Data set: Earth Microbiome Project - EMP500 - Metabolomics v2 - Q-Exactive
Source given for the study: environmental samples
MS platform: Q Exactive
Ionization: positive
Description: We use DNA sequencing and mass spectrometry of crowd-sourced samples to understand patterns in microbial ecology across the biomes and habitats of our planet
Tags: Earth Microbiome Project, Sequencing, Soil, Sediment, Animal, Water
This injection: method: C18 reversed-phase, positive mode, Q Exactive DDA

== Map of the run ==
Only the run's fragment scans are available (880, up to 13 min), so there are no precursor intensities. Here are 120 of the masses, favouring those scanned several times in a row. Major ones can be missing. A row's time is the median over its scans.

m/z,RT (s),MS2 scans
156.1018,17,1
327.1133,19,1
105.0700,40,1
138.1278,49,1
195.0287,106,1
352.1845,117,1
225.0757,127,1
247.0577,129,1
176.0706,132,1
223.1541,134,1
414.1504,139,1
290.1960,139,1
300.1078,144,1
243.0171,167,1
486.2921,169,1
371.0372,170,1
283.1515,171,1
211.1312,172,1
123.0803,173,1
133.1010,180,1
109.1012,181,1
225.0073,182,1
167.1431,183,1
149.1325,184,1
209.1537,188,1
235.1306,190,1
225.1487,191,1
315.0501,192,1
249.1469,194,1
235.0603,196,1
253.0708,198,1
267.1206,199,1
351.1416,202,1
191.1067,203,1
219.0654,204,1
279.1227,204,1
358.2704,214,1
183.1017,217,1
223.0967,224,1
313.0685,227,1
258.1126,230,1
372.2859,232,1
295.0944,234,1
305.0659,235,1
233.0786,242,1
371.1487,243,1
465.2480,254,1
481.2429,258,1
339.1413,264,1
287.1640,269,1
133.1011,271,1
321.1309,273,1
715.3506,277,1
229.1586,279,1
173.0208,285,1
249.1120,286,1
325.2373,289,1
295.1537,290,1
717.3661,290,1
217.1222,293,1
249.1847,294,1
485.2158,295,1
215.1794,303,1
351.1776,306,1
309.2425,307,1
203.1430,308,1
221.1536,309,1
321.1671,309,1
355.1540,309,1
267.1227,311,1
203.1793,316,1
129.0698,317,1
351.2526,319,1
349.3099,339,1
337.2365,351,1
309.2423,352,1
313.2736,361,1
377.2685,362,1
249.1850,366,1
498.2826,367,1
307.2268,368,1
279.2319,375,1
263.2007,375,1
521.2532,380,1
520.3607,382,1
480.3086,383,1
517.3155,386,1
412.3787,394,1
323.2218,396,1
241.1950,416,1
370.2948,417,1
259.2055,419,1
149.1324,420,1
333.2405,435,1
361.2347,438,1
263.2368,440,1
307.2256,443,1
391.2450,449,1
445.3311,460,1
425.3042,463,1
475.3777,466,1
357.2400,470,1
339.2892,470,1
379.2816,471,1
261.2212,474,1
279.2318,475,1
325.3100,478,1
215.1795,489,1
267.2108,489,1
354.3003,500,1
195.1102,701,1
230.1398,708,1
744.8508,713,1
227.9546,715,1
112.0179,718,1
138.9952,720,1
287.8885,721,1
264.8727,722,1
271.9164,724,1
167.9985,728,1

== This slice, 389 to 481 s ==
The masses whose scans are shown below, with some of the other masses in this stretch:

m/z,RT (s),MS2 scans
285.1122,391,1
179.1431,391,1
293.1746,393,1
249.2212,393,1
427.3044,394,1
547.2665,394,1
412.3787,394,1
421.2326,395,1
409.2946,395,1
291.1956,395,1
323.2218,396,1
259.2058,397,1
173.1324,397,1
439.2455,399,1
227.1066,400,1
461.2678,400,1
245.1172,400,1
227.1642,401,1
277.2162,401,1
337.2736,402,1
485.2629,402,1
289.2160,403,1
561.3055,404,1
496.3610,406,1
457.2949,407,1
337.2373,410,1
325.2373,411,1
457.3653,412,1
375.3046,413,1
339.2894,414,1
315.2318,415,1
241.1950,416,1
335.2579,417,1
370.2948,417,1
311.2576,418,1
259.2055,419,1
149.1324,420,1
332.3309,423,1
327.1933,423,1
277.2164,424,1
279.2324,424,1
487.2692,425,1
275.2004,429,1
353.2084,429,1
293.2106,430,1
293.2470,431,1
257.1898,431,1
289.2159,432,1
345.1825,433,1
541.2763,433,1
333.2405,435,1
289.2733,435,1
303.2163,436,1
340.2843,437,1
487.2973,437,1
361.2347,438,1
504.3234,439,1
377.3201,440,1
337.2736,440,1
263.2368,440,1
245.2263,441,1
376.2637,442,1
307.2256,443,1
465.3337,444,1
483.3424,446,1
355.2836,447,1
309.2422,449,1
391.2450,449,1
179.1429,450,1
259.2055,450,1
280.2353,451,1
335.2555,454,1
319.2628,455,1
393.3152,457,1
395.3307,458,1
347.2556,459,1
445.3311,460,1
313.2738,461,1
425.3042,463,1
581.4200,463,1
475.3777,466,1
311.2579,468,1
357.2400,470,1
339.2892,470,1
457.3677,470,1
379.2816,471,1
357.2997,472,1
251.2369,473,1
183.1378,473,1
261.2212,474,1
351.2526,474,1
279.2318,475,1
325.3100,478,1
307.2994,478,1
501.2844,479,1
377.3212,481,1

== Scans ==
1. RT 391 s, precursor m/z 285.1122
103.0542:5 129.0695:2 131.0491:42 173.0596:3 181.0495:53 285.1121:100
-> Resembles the [M+H]+ spectrum of 5-hydroxy-7-methoxy-2-phenyl-2,3-dihydrochromen-4-one (COc1cc(O)c2c(c1)OC(c1ccccc1)CC2=O, m/z 271.0965); the precursor differs by +CH2. So [M+H]+ of C17H16O4. Likely change: one more CH2 (methylated form or homolog). The formula is firmer than the structure.
Annotated peaks:
- 285.1121 C17H17O4+ precursor
- 181.0495 C9H9O4+
- 173.0596 C11H9O2+
- 131.0491 C9H7O+
- 103.0542 C8H7+

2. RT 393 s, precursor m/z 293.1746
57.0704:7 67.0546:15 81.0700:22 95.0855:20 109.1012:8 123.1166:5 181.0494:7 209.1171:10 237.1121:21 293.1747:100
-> Ion C17H25O4+, likely [M+H]+ of C17H24O4; structure open. A better scan would help confirm this. (p = 0.78).
Annotated peaks:
- 293.1747 C17H25O4+ precursor
- 237.1121 C13H17O4+ (loss of C4H8)
- 209.1171 C12H17O3+ (loss of C5H8O)
- 181.0494 C9H9O4+
- 123.1166 C9H15+
- 109.1012 C8H13+
- 95.0855 C7H11+
- 81.0700 C6H9+
- 67.0546 C5H7+
- 57.0704 C4H9+

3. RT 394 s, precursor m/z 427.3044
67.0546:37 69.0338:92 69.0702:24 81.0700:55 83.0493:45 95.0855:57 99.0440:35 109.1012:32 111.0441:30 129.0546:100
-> Composition C24H43O6+; not identified further. (p = 0.96). Likely class: Fatty Acyls.
Annotated peaks:
- 129.0546 C6H9O3+
- 111.0441 C6H7O2+
- 109.1012 C8H13+
- 99.0440 C5H7O2+
- 95.0855 C7H11+
- 83.0493 C5H7O+
- 81.0700 C6H9+
- 69.0702 C5H9+
- 69.0338 C4H5O+
- 67.0546 C5H7+
Possible structures (probability):
- CCCCCC=CCC=CCCCCCCCC(=O)OC(CO)C1OCC(O)C1O as [M+H]+ 0.09
- CCCCCCC(O)CC=CCCCCCCCC(=O)OC(CO)C1OCC(O)C1O as [M+H-H2O]+ 0.04
- other 0.87

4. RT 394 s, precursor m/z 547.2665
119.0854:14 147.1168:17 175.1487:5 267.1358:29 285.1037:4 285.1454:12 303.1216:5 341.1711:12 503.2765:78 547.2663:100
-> Losses from the precursor: CO2 to 503.2765. Fragments with one fitting formula: 147.1168 C11H15+, 119.0854 C9H11+.

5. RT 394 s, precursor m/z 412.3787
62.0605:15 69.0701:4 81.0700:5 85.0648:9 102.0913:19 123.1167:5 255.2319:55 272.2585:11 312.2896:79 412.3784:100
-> Ion C25H50NO3+, likely [M+H]+ of C25H49NO3; structure open. (p = 0.88). Likely class: Fatty Acyls.
Annotated peaks:
- 412.3784 C25H50NO3+ precursor
- 312.2896 C19H38NO2+
- 272.2585 C16H34NO2+
- 255.2319 C16H31O2+
- 123.1167 C9H15+
- 102.0913 C5H12NO+
- 85.0648 C5H9O+
- 81.0700 C6H9+
- 69.0701 C5H9+
- 62.0605 C2H8NO+
Possible structures for C25H49NO3 [M+H]+ (probability):
- CCCCCCCCCCCCCC(=O)OCCN1C(C)(C)CC(O)CC1(C)C (in silico) 0.18
- other 0.82

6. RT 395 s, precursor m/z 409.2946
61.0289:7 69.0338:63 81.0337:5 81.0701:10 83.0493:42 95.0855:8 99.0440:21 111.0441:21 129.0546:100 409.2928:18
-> Composition C24H41O5+; not identified further. Another ion of the same compound would help confirm this. (p = 0.94).
Annotated peaks:
- 409.2928 C24H41O5+ precursor
- 129.0546 C6H9O3+
- 111.0441 C6H7O2+
- 99.0440 C5H7O2+
- 95.0855 C7H11+
- 83.0493 C5H7O+
- 81.0701 C6H9+
- 81.0337 C5H5O+
- 69.0338 C4H5O+
- 61.0289 C2H5O2+

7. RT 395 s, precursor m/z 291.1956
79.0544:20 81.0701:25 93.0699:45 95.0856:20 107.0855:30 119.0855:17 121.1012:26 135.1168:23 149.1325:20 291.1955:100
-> Composition C18H27O3+; not identified further. (p = 1.00).
Annotated peaks:
- 291.1955 C18H27O3+ precursor
- 149.1325 C11H17+
- 135.1168 C10H15+
- 119.0855 C9H11+
- 107.0855 C8H11+
- 95.0856 C7H11+
- 93.0699 C7H9+
- 81.0701 C6H9+
- 79.0544 C6H7+

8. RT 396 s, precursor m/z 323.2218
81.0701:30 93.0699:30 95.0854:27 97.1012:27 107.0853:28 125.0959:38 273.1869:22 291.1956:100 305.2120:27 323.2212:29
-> Composition C19H31O4+; not identified further. (p = 1.00).
Annotated peaks:
- 323.2212 C19H31O4+ precursor
- 305.2120 C19H29O3+ (loss of H2O)
- 291.1956 C18H27O3+ (loss of CH4O)
- 125.0959 C8H13O+
- 107.0853 C8H11+
- 97.1012 C7H13+
- 95.0854 C7H11+
- 93.0699 C7H9+
- 81.0701 C6H9+

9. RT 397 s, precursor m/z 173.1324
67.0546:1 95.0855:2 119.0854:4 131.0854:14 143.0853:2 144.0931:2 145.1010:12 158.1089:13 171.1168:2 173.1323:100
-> Composition C13H17+; not identified further. (p = 1.00).
Annotated peaks:
- 173.1323 C13H17+ precursor
- 158.1089 C12H14+•
- 145.1010 C11H13+ (loss of C2H4)
- 144.0931 C11H12+•
- 143.0853 C11H11+ (loss of C2H6)
- 131.0854 C10H11+ (loss of C3H6)
- 119.0854 C9H11+ (loss of C4H6)
- 95.0855 C7H11+ (loss of C6H6)
- 67.0546 C5H7+

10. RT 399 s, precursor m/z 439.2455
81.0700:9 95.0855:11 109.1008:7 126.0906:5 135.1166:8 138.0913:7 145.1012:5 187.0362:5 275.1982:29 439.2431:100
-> Best ion formula, uncertain: C25H36NaO5+. (p = 0.55).
Annotated peaks:
- 439.2431 C25H36NaO5+ precursor
- 275.1982 C16H28NaO2+
- 187.0362 C9H8NaO3+
- 145.1012 C11H13+
- 135.1166 C10H15+
- 109.1008 C8H13+
- 95.0855 C7H11+
- 81.0700 C6H9+

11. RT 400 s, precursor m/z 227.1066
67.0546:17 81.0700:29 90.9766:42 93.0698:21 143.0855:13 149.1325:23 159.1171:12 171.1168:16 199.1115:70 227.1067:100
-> Composition C15H15O2+; not identified further. (p = 0.99).
Annotated peaks:
- 227.1067 C15H15O2+ precursor
- 199.1115 C14H15O+ (loss of CO)
- 171.1168 C13H15+ (loss of C2O2)
- 143.0855 C11H11+ (loss of C4H4O2)
- 93.0698 C7H9+
- 81.0700 C6H9+
- 67.0546 C5H7+

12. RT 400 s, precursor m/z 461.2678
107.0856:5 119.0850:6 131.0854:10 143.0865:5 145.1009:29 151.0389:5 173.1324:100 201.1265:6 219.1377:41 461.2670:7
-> Best ion formula, uncertain: C30H37O4+. (p = 0.76).
Annotated peaks:
- 461.2670 C30H37O4+ precursor
- 219.1377 C14H19O2+
- 201.1265 C14H17O+
- 173.1324 C13H17+
- 151.0389 C8H7O3+
- 145.1009 C11H13+
- 131.0854 C10H11+
- 119.0850 C9H11+
- 107.0856 C8H11+

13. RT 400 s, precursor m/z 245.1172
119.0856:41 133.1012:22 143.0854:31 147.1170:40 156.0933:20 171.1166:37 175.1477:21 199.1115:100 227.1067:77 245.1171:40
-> Composition C15H17O3+; not identified further. (p = 1.00).
Annotated peaks:
- 245.1171 C15H17O3+ precursor
- 227.1067 C15H15O2+ (loss of H2O)
- 199.1115 C14H15O+ (loss of CH2O2)
- 171.1166 C13H15+ (loss of C2H2O3)
- 156.0933 C12H12+•
- 147.1170 C11H15+ (loss of C4H2O3)
- 143.0854 C11H11+
- 133.1012 C10H13+
- 119.0856 C9H11+
Possible structures for C15H18O4 [M+H-H2O]+ (probability):
- Austricine, CC1=CC(=O)C2=C(C)CC(O)C3C(C)C(=O)OC3C12 0.19
- CC1=C2C(=O)C=C(CO)C2C2OC(=O)C(C)C2CC1 0.04
- other 0.77

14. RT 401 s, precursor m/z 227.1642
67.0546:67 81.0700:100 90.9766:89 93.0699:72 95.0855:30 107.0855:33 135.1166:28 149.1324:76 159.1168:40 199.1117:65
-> Ion C13H23O3+, likely [M+H]+ of C13H22O3; structure open. (p = 0.88).
Annotated peaks:
- 159.1168 C12H15+
- 149.1324 C11H17+ (loss of C2H6O3)
- 135.1166 C10H15+ (loss of C3H8O3)
- 107.0855 C8H11+
- 95.0855 C7H11+
- 93.0699 C7H9+
- 81.0700 C6H9+
- 67.0546 C5H7+
Possible structures for C13H22O3 [M+H]+ (probability):
- methyl 7-(2-oxocyclopentyl)heptanoate, COC(=O)CCCCCCC1CCCC1=O 0.10
- Methyl dihydrojasmonate, CCCCCC1C(=O)CCC1CC(=O)OC 0.03
- other 0.87

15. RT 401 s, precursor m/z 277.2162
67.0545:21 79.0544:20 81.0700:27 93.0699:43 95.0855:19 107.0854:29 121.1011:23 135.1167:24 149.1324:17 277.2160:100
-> Composition C18H29O2+; not identified further. (p = 1.00).
Annotated peaks:
- 277.2160 C18H29O2+ precursor
- 149.1324 C11H17+
- 135.1167 C10H15+
- 107.0854 C8H11+
- 95.0855 C7H11+
- 93.0699 C7H9+
- 81.0700 C6H9+
- 79.0544 C6H7+
- 67.0545 C5H7+

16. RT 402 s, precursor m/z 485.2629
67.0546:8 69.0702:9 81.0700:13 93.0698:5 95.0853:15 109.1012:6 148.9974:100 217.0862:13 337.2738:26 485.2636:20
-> [M+Na]+ of C23H43O7P; a weak lead is CCCCCC=CCC=CCCCCCCCC(=O)OCC(O)COP(=O)(O)OCC or something close to it. (p = 0.52).
Annotated peaks:
- 485.2636 C23H43NaO7P+ precursor
- 337.2738 C21H37O3+
- 217.0862 C13H13O3+
- 148.9974 C2H7NaO4P+
- 109.1012 C8H13+
- 95.0853 C7H11+
- 93.0698 C7H9+
- 81.0700 C6H9+
- 69.0702 C5H9+
- 67.0546 C5H7+
Possible structures for C23H43O7P [M+Na]+ (probability):
- CCCCCC=CCC=CCCCCCCCC(=O)OCC(O)COP(=O)(O)OCC 0.38
- CCCCCC=CCC=CCCCCCCCC(=O)OCC(O)COP(=O)(OC)OC (in silico) 0.08
- other 0.54

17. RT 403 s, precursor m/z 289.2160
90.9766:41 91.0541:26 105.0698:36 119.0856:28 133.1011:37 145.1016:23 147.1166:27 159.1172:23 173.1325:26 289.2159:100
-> Composition C19H29O2+; not identified further. (p = 1.00).
Annotated peaks:
- 289.2159 C19H29O2+ precursor
- 173.1325 C13H17+
- 159.1172 C12H15+
- 147.1166 C11H15+
- 145.1016 C11H13+
- 133.1011 C10H13+
- 119.0856 C9H11+
- 105.0698 C8H9+
- 91.0541 C7H7+

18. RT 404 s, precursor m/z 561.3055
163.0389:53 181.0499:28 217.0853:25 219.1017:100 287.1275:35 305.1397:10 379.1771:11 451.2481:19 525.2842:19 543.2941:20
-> Best ion formula, uncertain: C31H45O9+. (p = 0.87).
Annotated peaks:
- 543.2941 C31H43O8+ (loss of H2O)
- 525.2842 C31H41O7+ (loss of 2 H2O)
- 451.2481 C28H35O5+
- 287.1275 C17H19O4+
- 219.1017 C13H15O3+
- 217.0853 C13H13O3+
- 181.0499 C9H9O4+
- 163.0389 C9H7O3+

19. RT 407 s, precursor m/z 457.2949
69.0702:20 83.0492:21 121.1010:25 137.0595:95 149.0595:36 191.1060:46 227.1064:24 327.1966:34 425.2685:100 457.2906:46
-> Best ion formula, uncertain: C28H41O5+. (p = 0.79).
Annotated peaks:
- 457.2906 C28H41O5+ precursor
- 425.2685 C27H37O4+ (loss of CH4O)
- 227.1064 C15H15O2+
- 191.1060 C12H15O2+
- 149.0595 C9H9O2+
- 137.0595 C8H9O2+
- 83.0492 C5H7O+
- 69.0702 C5H9+

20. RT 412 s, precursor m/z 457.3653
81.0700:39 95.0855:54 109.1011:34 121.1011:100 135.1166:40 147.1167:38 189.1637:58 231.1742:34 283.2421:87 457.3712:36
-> Composition C30H49O3+; not identified further. (p = 0.99).
Annotated peaks:
- 457.3712 C30H49O3+ precursor
- 283.2421 C21H31+
- 231.1742 C16H23O+
- 189.1637 C14H21+
- 147.1167 C11H15+
- 135.1166 C10H15+
- 109.1011 C8H13+
- 95.0855 C7H11+
- 81.0700 C6H9+

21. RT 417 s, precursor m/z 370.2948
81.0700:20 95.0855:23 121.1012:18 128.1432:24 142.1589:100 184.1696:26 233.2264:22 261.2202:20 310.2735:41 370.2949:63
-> Composition C21H40NO4+; not identified further. (p = 0.99).
Annotated peaks:
- 370.2949 C21H40NO4+ precursor
- 310.2735 C19H36NO2+ (loss of C2H4O2)
- 233.2264 C17H29+
- 184.1696 C11H22NO+
- 142.1589 C9H20N+
- 128.1432 C8H18N+
- 95.0855 C7H11+
- 81.0700 C6H9+

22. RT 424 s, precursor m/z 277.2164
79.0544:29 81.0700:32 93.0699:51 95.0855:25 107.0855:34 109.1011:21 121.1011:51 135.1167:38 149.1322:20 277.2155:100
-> Lipid FA 18:3;O (C18H30O3, [M+H-H2O]+), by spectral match. The places of the oxygens and of any double bond are not determined. (fatty acid).
Annotated peaks:
- 277.2155 C18H29O2+ precursor
- 149.1322 C11H17+
- 135.1167 C10H15+
- 109.1011 C8H13+
- 107.0855 C8H11+
- 95.0855 C7H11+
- 93.0699 C7H9+
- 81.0700 C6H9+
- 79.0544 C6H7+

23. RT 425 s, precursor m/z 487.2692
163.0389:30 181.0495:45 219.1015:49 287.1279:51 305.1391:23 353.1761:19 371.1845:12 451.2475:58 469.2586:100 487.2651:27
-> Composition C28H39O7+; not identified further. (p = 0.92).
Annotated peaks:
- 487.2651 C28H39O7+ precursor
- 469.2586 C28H37O6+ (loss of H2O)
- 451.2475 C28H35O5+ (loss of 2 H2O)
- 371.1845 C22H27O5+
- 305.1391 C17H21O5+
- 287.1279 C17H19O4+
- 219.1015 C13H15O3+
- 181.0495 C9H9O4+
- 163.0389 C9H7O3+

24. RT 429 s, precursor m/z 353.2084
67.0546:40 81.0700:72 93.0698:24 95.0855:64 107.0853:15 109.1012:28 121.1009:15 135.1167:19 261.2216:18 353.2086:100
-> Composition C21H30NaO3+; not identified further. Another ion of the same compound would help confirm this. (p = 0.95).
Annotated peaks:
- 353.2086 C21H30NaO3+ precursor
- 261.2216 C18H29O+ (loss of C3HNaO2)
- 135.1167 C10H15+
- 109.1012 C8H13+
- 107.0853 C8H11+
- 95.0855 C7H11+
- 93.0698 C7H9+
- 81.0700 C6H9+
- 67.0546 C5H7+

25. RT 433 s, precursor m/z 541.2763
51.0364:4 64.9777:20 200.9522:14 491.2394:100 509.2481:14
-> Best ion formula, uncertain: C29H42NaO8+. (p = 0.68).
Possible structures for C29H42O8 [M+Na]+ (probability):
- COC12CC=CC(=O)C1(C)C1CCC3(C)C(O)(CCC3(O)C(C)(O)C3CC(C)=C(C)C(=O)O3)C1CC2O 0.12
- other 0.88

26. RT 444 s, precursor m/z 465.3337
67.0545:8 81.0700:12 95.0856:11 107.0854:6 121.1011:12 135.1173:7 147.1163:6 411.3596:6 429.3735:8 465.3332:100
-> Composition C29H46NaO3+; not identified further. Another ion of the same compound would help confirm this. (p = 0.92).
Annotated peaks:
- 465.3332 C29H46NaO3+ precursor
- 147.1163 C11H15+
- 135.1173 C10H15+
- 107.0854 C8H11+
- 95.0856 C7H11+
- 81.0700 C6H9+
- 67.0545 C5H7+

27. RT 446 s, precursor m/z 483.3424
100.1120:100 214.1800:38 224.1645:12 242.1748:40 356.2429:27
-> Composition C26H47N2O6+; not identified further. (p = 0.97).
Annotated peaks:
- 356.2429 C19H34NO5+
- 242.1748 C13H24NO3+
- 224.1645 C13H22NO2+
- 214.1800 C12H24NO2+
- 100.1120 C6H14N+
Possible structures for C26H46N2O6 [M+H]+ (probability):
- CCC(C)C1OC(=O)C(CC(C)C)N(C)C(=O)C(C(C)CC)OC(=O)C(CC(C)C)N(C)C1=O 0.17
- other 0.83

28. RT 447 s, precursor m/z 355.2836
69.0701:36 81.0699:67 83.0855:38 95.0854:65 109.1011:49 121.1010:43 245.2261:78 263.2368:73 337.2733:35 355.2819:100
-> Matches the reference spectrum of MG 18:2: C21H38O4, ion [M+H]+. Double-bond position and branching are not determined.
Annotated peaks:
- 355.2819 C21H39O4+ precursor
- 337.2733 C21H37O3+ (loss of H2O)
- 263.2368 C18H31O+ (loss of C3H8O3)
- 245.2261 C18H29+
- 109.1011 C8H13+
- 95.0854 C7H11+
- 83.0855 C6H11+
- 81.0699 C6H9+

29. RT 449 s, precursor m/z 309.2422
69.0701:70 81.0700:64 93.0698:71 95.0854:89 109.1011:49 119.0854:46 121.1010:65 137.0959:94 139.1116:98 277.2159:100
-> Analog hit: FA 18:1;O methyl ester | [M+H-H2O]+ | delta +13.9793 | +O -H2. Ion formula C19H33O3+. The formula is firmer than the structure.
Annotated peaks:
- 277.2159 C18H29O2+ (loss of CH4O)
- 139.1116 C9H15O+
- 137.0959 C9H13O+
- 119.0854 C9H11+
- 109.1011 C8H13+
- 95.0854 C7H11+
- 93.0698 C7H9+
- 81.0700 C6H9+
- 69.0701 C5H9+

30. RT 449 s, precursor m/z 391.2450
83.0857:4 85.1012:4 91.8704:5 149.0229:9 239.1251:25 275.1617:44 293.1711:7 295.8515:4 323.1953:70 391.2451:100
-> Ion C21H36NaO5+, likely [M+Na]+ of C21H36O5; structure open. A better scan would help confirm this. (p = 0.91).
Annotated peaks:
- 391.2451 C21H36NaO5+ precursor
- 275.1617 C15H24NaO3+
- 239.1251 C11H20NaO4+
- 149.0229 C8H5O3+
- 85.1012 C6H13+
- 83.0857 C6H11+
Possible structures for C21H36O5 [M+Na]+ (probability):
- [(2R,4R)-2-acetyloxy-1-hydroxyheptadec-16-yn-4-yl] acetate, C#CCCCCCCCCCCCC(CC(CO)OC(C)=O)OC(C)=O 0.08
- 1,2r-diacetoxy-4r-hydroxy-n-heptadeca-16-yne, C#CCCCCCCCCCCCC(O)CC(COC(C)=O)OC(C)=O 0.05
- other 0.87

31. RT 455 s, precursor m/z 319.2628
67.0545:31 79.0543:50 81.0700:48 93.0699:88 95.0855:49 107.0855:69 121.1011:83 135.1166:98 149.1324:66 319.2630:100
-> Composition C21H35O2+; not identified further. (p = 1.00).
Annotated peaks:
- 319.2630 C21H35O2+ precursor
- 149.1324 C11H17+
- 135.1166 C10H15+
- 107.0855 C8H11+
- 95.0855 C7H11+
- 93.0699 C7H9+
- 81.0700 C6H9+
- 79.0543 C6H7+
- 67.0545 C5H7+

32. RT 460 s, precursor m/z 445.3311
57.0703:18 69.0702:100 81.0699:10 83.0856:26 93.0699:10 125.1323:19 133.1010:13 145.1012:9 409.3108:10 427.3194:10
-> Ion C28H45O4+, likely [M+H]+ of C28H44O4; structure open. (p = 0.83).
Annotated peaks:
- 427.3194 C28H43O3+ (loss of H2O)
- 409.3108 C28H41O2+ (loss of 2 H2O)
- 145.1012 C11H13+
- 133.1010 C10H13+
- 125.1323 C9H17+
- 93.0699 C7H9+
- 83.0856 C6H11+
- 81.0699 C6H9+
- 69.0702 C5H9+
- 57.0703 C4H9+

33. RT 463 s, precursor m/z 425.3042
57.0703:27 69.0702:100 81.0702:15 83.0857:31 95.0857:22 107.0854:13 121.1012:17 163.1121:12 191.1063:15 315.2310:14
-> Composition C28H41O3+; not identified further. (p = 1.00).
Annotated peaks:
- 315.2310 C21H31O2+
- 191.1063 C12H15O2+
- 163.1121 C11H15O+
- 107.0854 C8H11+
- 95.0857 C7H11+
- 83.0857 C6H11+
- 81.0702 C6H9+
- 69.0702 C5H9+
- 57.0703 C4H9+

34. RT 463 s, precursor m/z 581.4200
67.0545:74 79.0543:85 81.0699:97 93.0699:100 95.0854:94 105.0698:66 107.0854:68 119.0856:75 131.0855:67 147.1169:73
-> Composition C37H57O5+; not identified further. (p = 0.99).
Annotated peaks:
- 147.1169 C11H15+
- 131.0855 C10H11+
- 119.0856 C9H11+
- 107.0854 C8H11+
- 105.0698 C8H9+
- 95.0854 C7H11+
- 93.0699 C7H9+
- 81.0699 C6H9+
- 79.0543 C6H7+
- 67.0545 C5H7+

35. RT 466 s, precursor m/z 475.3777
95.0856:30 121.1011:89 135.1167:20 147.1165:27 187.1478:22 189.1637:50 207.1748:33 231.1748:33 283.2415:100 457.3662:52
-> Composition C30H51O4+; not identified further. (p = 0.99).
Annotated peaks:
- 457.3662 C30H49O3+ (loss of H2O)
- 283.2415 C21H31+
- 231.1748 C16H23O+
- 207.1748 C14H23O+
- 189.1637 C14H21+
- 187.1478 C14H19+
- 147.1165 C11H15+
- 135.1167 C10H15+
- 95.0856 C7H11+

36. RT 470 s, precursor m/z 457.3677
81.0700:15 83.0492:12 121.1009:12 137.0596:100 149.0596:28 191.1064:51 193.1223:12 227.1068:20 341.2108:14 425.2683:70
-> Composition C30H49O3+; not identified further. (p = 0.97).
Annotated peaks:
- 227.1068 C15H15O2+
- 193.1223 C12H17O2+
- 191.1064 C12H15O2+
- 149.0596 C9H9O2+
- 137.0596 C8H9O2+
- 83.0492 C5H7O+
- 81.0700 C6H9+

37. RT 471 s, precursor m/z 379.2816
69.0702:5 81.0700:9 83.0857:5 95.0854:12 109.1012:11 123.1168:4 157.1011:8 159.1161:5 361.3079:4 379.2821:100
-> [M+Na]+ of MG 18:1, C21H40O4. Another ion of the same compound would help confirm this. (p = 0.91).
Annotated peaks:
- 379.2821 C21H40NaO4+ precursor
- 159.1161 C12H15+
- 157.1011 C12H13+
- 123.1168 C9H15+
- 109.1012 C8H13+
- 95.0854 C7H11+
- 83.0857 C6H11+
- 81.0700 C6H9+
- 69.0702 C5H9+

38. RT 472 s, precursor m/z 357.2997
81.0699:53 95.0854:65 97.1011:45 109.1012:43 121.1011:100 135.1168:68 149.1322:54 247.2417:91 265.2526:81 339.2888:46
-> Elutes with scan 37, and together they fit one molecule, C21H40O4, as [M+Na]+ there and [M+H]+ here. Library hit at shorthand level: MG 18:1 | C21H40O4 | [M+H]+. Double-bond position and branching are not determined.
Annotated peaks:
- 339.2888 C21H39O3+ (loss of H2O)
- 265.2526 C18H33O+ (loss of C3H8O3)
- 247.2417 C18H31+
- 149.1322 C11H17+
- 135.1168 C10H15+
- 109.1012 C8H13+
- 97.1011 C7H13+
- 95.0854 C7H11+
- 81.0699 C6H9+

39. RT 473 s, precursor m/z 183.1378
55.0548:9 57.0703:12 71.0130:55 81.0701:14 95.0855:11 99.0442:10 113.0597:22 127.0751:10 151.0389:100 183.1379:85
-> Ion C11H19O2+, likely [M+H]+ of C11H18O2; structure open. (p = 0.91).
Annotated peaks:
- 183.1379 C11H19O2+ precursor
- 127.0751 C7H11O2+ (loss of C4H8)
- 113.0597 C6H9O2+ (loss of C5H10)
- 99.0442 C5H7O2+ (loss of C6H12)
- 95.0855 C7H11+ (loss of C4H8O2)
- 81.0701 C6H9+
- 71.0130 C3H3O2+
- 57.0703 C4H9+
- 55.0548 C4H7+
Possible structures for C11H18O2 [M+H]+ (probability):
- 2-hexyl-2,3-dihydropyran-4-one, CCCCCCC1CC(=O)C=CO1 0.18
- 4-hexyl-3-hydroxycyclopent-2-en-1-one, CCCCCCC1CC(=O)C=C1O 0.04
- 3-methyl-2-pentyl-2,3-dihydropyran-4-one, CCCCCC1OC=CC(=O)C1C 0.04
- 2-methyl-2-pentyl-3H-pyran-4-one, CCCCCC1(C)CC(=O)C=CO1 0.04
- other 0.70

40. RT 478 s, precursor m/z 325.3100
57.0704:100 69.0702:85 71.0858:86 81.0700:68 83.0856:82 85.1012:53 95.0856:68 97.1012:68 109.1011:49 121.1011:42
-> Likely the lipid FA 21:1 (C21H40O2, [M+H]+). (p = 0.80).
Annotated peaks:
- 109.1011 C8H13+
- 97.1012 C7H13+
- 95.0856 C7H11+
- 85.1012 C6H13+
- 83.0856 C6H11+
- 81.0700 C6H9+
- 71.0858 C5H11+
- 69.0702 C5H9+
- 57.0704 C4H9+

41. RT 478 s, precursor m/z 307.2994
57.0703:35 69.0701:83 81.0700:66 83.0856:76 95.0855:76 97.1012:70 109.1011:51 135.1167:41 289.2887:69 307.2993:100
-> Appears at about the same time as scan 40, and the two masses fit one molecule, C21H40O2, as [M+H]+ there and [M+H-H2O]+ here. So this ion is probably C21H39O+.
Annotated peaks:
- 307.2993 C21H39O+ precursor
- 289.2887 C21H37+ (loss of H2O)
- 135.1167 C10H15+
- 109.1011 C8H13+
- 97.1012 C7H13+
- 95.0855 C7H11+
- 83.0856 C6H11+
- 81.0700 C6H9+
- 69.0701 C5H9+
- 57.0703 C4H9+

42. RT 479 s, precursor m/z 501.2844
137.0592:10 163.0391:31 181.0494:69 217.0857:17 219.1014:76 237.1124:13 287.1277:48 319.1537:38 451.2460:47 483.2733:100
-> Best ion formula, uncertain: C29H41O7+. (p = 0.86).
Annotated peaks:
- 483.2733 C29H39O6+ (loss of H2O)
- 319.1537 C18H23O5+
- 287.1277 C17H19O4+
- 237.1124 C13H17O4+
- 219.1014 C13H15O3+
- 217.0857 C13H13O3+
- 181.0494 C9H9O4+
- 163.0391 C9H7O3+
- 137.0592 C8H9O2+

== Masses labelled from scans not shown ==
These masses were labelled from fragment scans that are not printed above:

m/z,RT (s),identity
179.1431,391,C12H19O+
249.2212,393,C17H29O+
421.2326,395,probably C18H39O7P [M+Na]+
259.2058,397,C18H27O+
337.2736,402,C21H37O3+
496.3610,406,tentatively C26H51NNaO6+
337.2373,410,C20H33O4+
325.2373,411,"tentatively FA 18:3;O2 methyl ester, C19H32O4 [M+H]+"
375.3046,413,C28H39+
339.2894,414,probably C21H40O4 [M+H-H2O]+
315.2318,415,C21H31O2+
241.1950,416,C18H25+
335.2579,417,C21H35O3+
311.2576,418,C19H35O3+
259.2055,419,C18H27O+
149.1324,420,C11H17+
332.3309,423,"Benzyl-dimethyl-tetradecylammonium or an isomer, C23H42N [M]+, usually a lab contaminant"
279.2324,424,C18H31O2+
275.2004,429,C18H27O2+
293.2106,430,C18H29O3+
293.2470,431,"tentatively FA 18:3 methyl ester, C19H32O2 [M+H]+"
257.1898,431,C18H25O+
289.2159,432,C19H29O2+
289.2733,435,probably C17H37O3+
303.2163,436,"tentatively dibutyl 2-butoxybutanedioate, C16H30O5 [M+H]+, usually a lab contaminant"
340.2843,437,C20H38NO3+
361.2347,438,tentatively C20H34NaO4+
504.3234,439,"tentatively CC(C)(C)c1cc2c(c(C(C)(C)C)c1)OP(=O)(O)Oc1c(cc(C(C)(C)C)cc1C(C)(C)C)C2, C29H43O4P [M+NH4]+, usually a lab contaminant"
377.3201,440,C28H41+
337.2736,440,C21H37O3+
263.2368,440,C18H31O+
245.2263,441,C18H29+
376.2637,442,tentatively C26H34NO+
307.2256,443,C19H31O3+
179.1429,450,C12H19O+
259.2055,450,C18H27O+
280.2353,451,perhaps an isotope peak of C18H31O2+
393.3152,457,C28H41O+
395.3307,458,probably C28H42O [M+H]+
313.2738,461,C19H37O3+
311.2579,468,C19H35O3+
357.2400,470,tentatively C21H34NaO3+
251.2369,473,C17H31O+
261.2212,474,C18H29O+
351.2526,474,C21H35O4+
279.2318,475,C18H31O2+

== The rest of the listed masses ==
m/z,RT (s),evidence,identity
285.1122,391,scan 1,probably C17H16O4 [M+H]+
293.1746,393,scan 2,probably C17H24O4 [M+H]+
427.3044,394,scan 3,C24H43O6+
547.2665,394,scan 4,unknown
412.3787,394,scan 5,probably C25H49NO3 [M+H]+
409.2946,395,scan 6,probably C24H41O5+
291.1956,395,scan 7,C18H27O3+
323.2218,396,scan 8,C19H31O4+
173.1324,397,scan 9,C13H17+
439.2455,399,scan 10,tentatively C25H36NaO5+
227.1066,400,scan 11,C15H15O2+
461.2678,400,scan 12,tentatively C30H37O4+
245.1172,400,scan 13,C15H17O3+
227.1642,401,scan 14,probably C13H22O3 [M+H]+
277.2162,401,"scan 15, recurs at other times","C18H29O2+ (perhaps background, or a peak's tail)"
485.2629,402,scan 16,"tentatively CCCCCC=CCC=CCCCCCCCC(=O)OCC(O)COP(=O)(O)OCC or an isomer, C23H43O7P [M+Na]+"
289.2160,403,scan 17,C19H29O2+
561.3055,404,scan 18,tentatively C31H45O9+
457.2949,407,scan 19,tentatively C28H41O5+
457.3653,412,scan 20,C30H49O3+
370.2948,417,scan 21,C21H40NO4+
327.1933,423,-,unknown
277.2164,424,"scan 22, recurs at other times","putatively FA 18:3;O, C18H30O3 [M+H-H2O]+ (perhaps background, or a peak's tail)"
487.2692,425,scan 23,C28H39O7+
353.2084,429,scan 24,probably C21H30NaO3+
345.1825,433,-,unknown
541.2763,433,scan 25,tentatively C29H42NaO8+
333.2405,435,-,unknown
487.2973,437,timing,"probably [M+H]+ of the molecule that gives 504.3234 (C29H43O4P), usually a lab contaminant"
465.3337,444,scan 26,probably C29H46NaO3+
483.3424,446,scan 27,C26H47N2O6+
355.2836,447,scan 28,"putatively MG 18:2, C21H38O4 [M+H]+"
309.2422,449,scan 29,C19H33O3+
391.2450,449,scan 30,probably C21H36O5 [M+Na]+
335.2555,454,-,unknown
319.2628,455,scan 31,C21H35O2+
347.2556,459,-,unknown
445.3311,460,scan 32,probably C28H44O4 [M+H]+
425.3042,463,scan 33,C28H41O3+
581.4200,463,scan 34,C37H57O5+
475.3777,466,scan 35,C30H51O4+
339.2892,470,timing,probably [M+H-H2O]+ of the molecule that gives 357.2997 (putatively MG 18:1)
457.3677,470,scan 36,C30H49O3+
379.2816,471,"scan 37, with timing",probably [M+Na]+ of the molecule that gives 357.2997 (putatively MG 18:1)
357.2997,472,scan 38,"putatively MG 18:1, C21H40O4 [M+H]+"
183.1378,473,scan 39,probably C11H18O2 [M+H]+
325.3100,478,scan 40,"likely FA 21:1, C21H40O2 [M+H]+"
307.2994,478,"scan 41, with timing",probably [M+H-H2O]+ of the molecule that gives 325.3100 (likely FA 21:1)
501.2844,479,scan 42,tentatively C29H41O7+
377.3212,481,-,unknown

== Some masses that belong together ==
- At 439 s, 2 masses probably come from one molecule, tentatively CC(C)(C)c1cc2c(c(C(C)(C)C)c1)OP(=O)(O)Oc1c(cc(C(C)(C)C)cc1C(C)(C)C)C2 (C29H43O4P), usually a lab contaminant: 504.3234 [M+NH4]+ and 487.2973 [M+H]+.
- At 472 s, 3 masses probably come from one molecule, putatively MG 18:1 (C21H40O4): 357.2997 [M+H]+, 379.2816 [M+Na]+ and 339.2892 [M+H-H2O]+.
- At 478 s, 2 masses probably come from one molecule, likely FA 21:1 (C21H40O2): 325.3100 [M+H]+ and 307.2994 [M+H-H2O]+.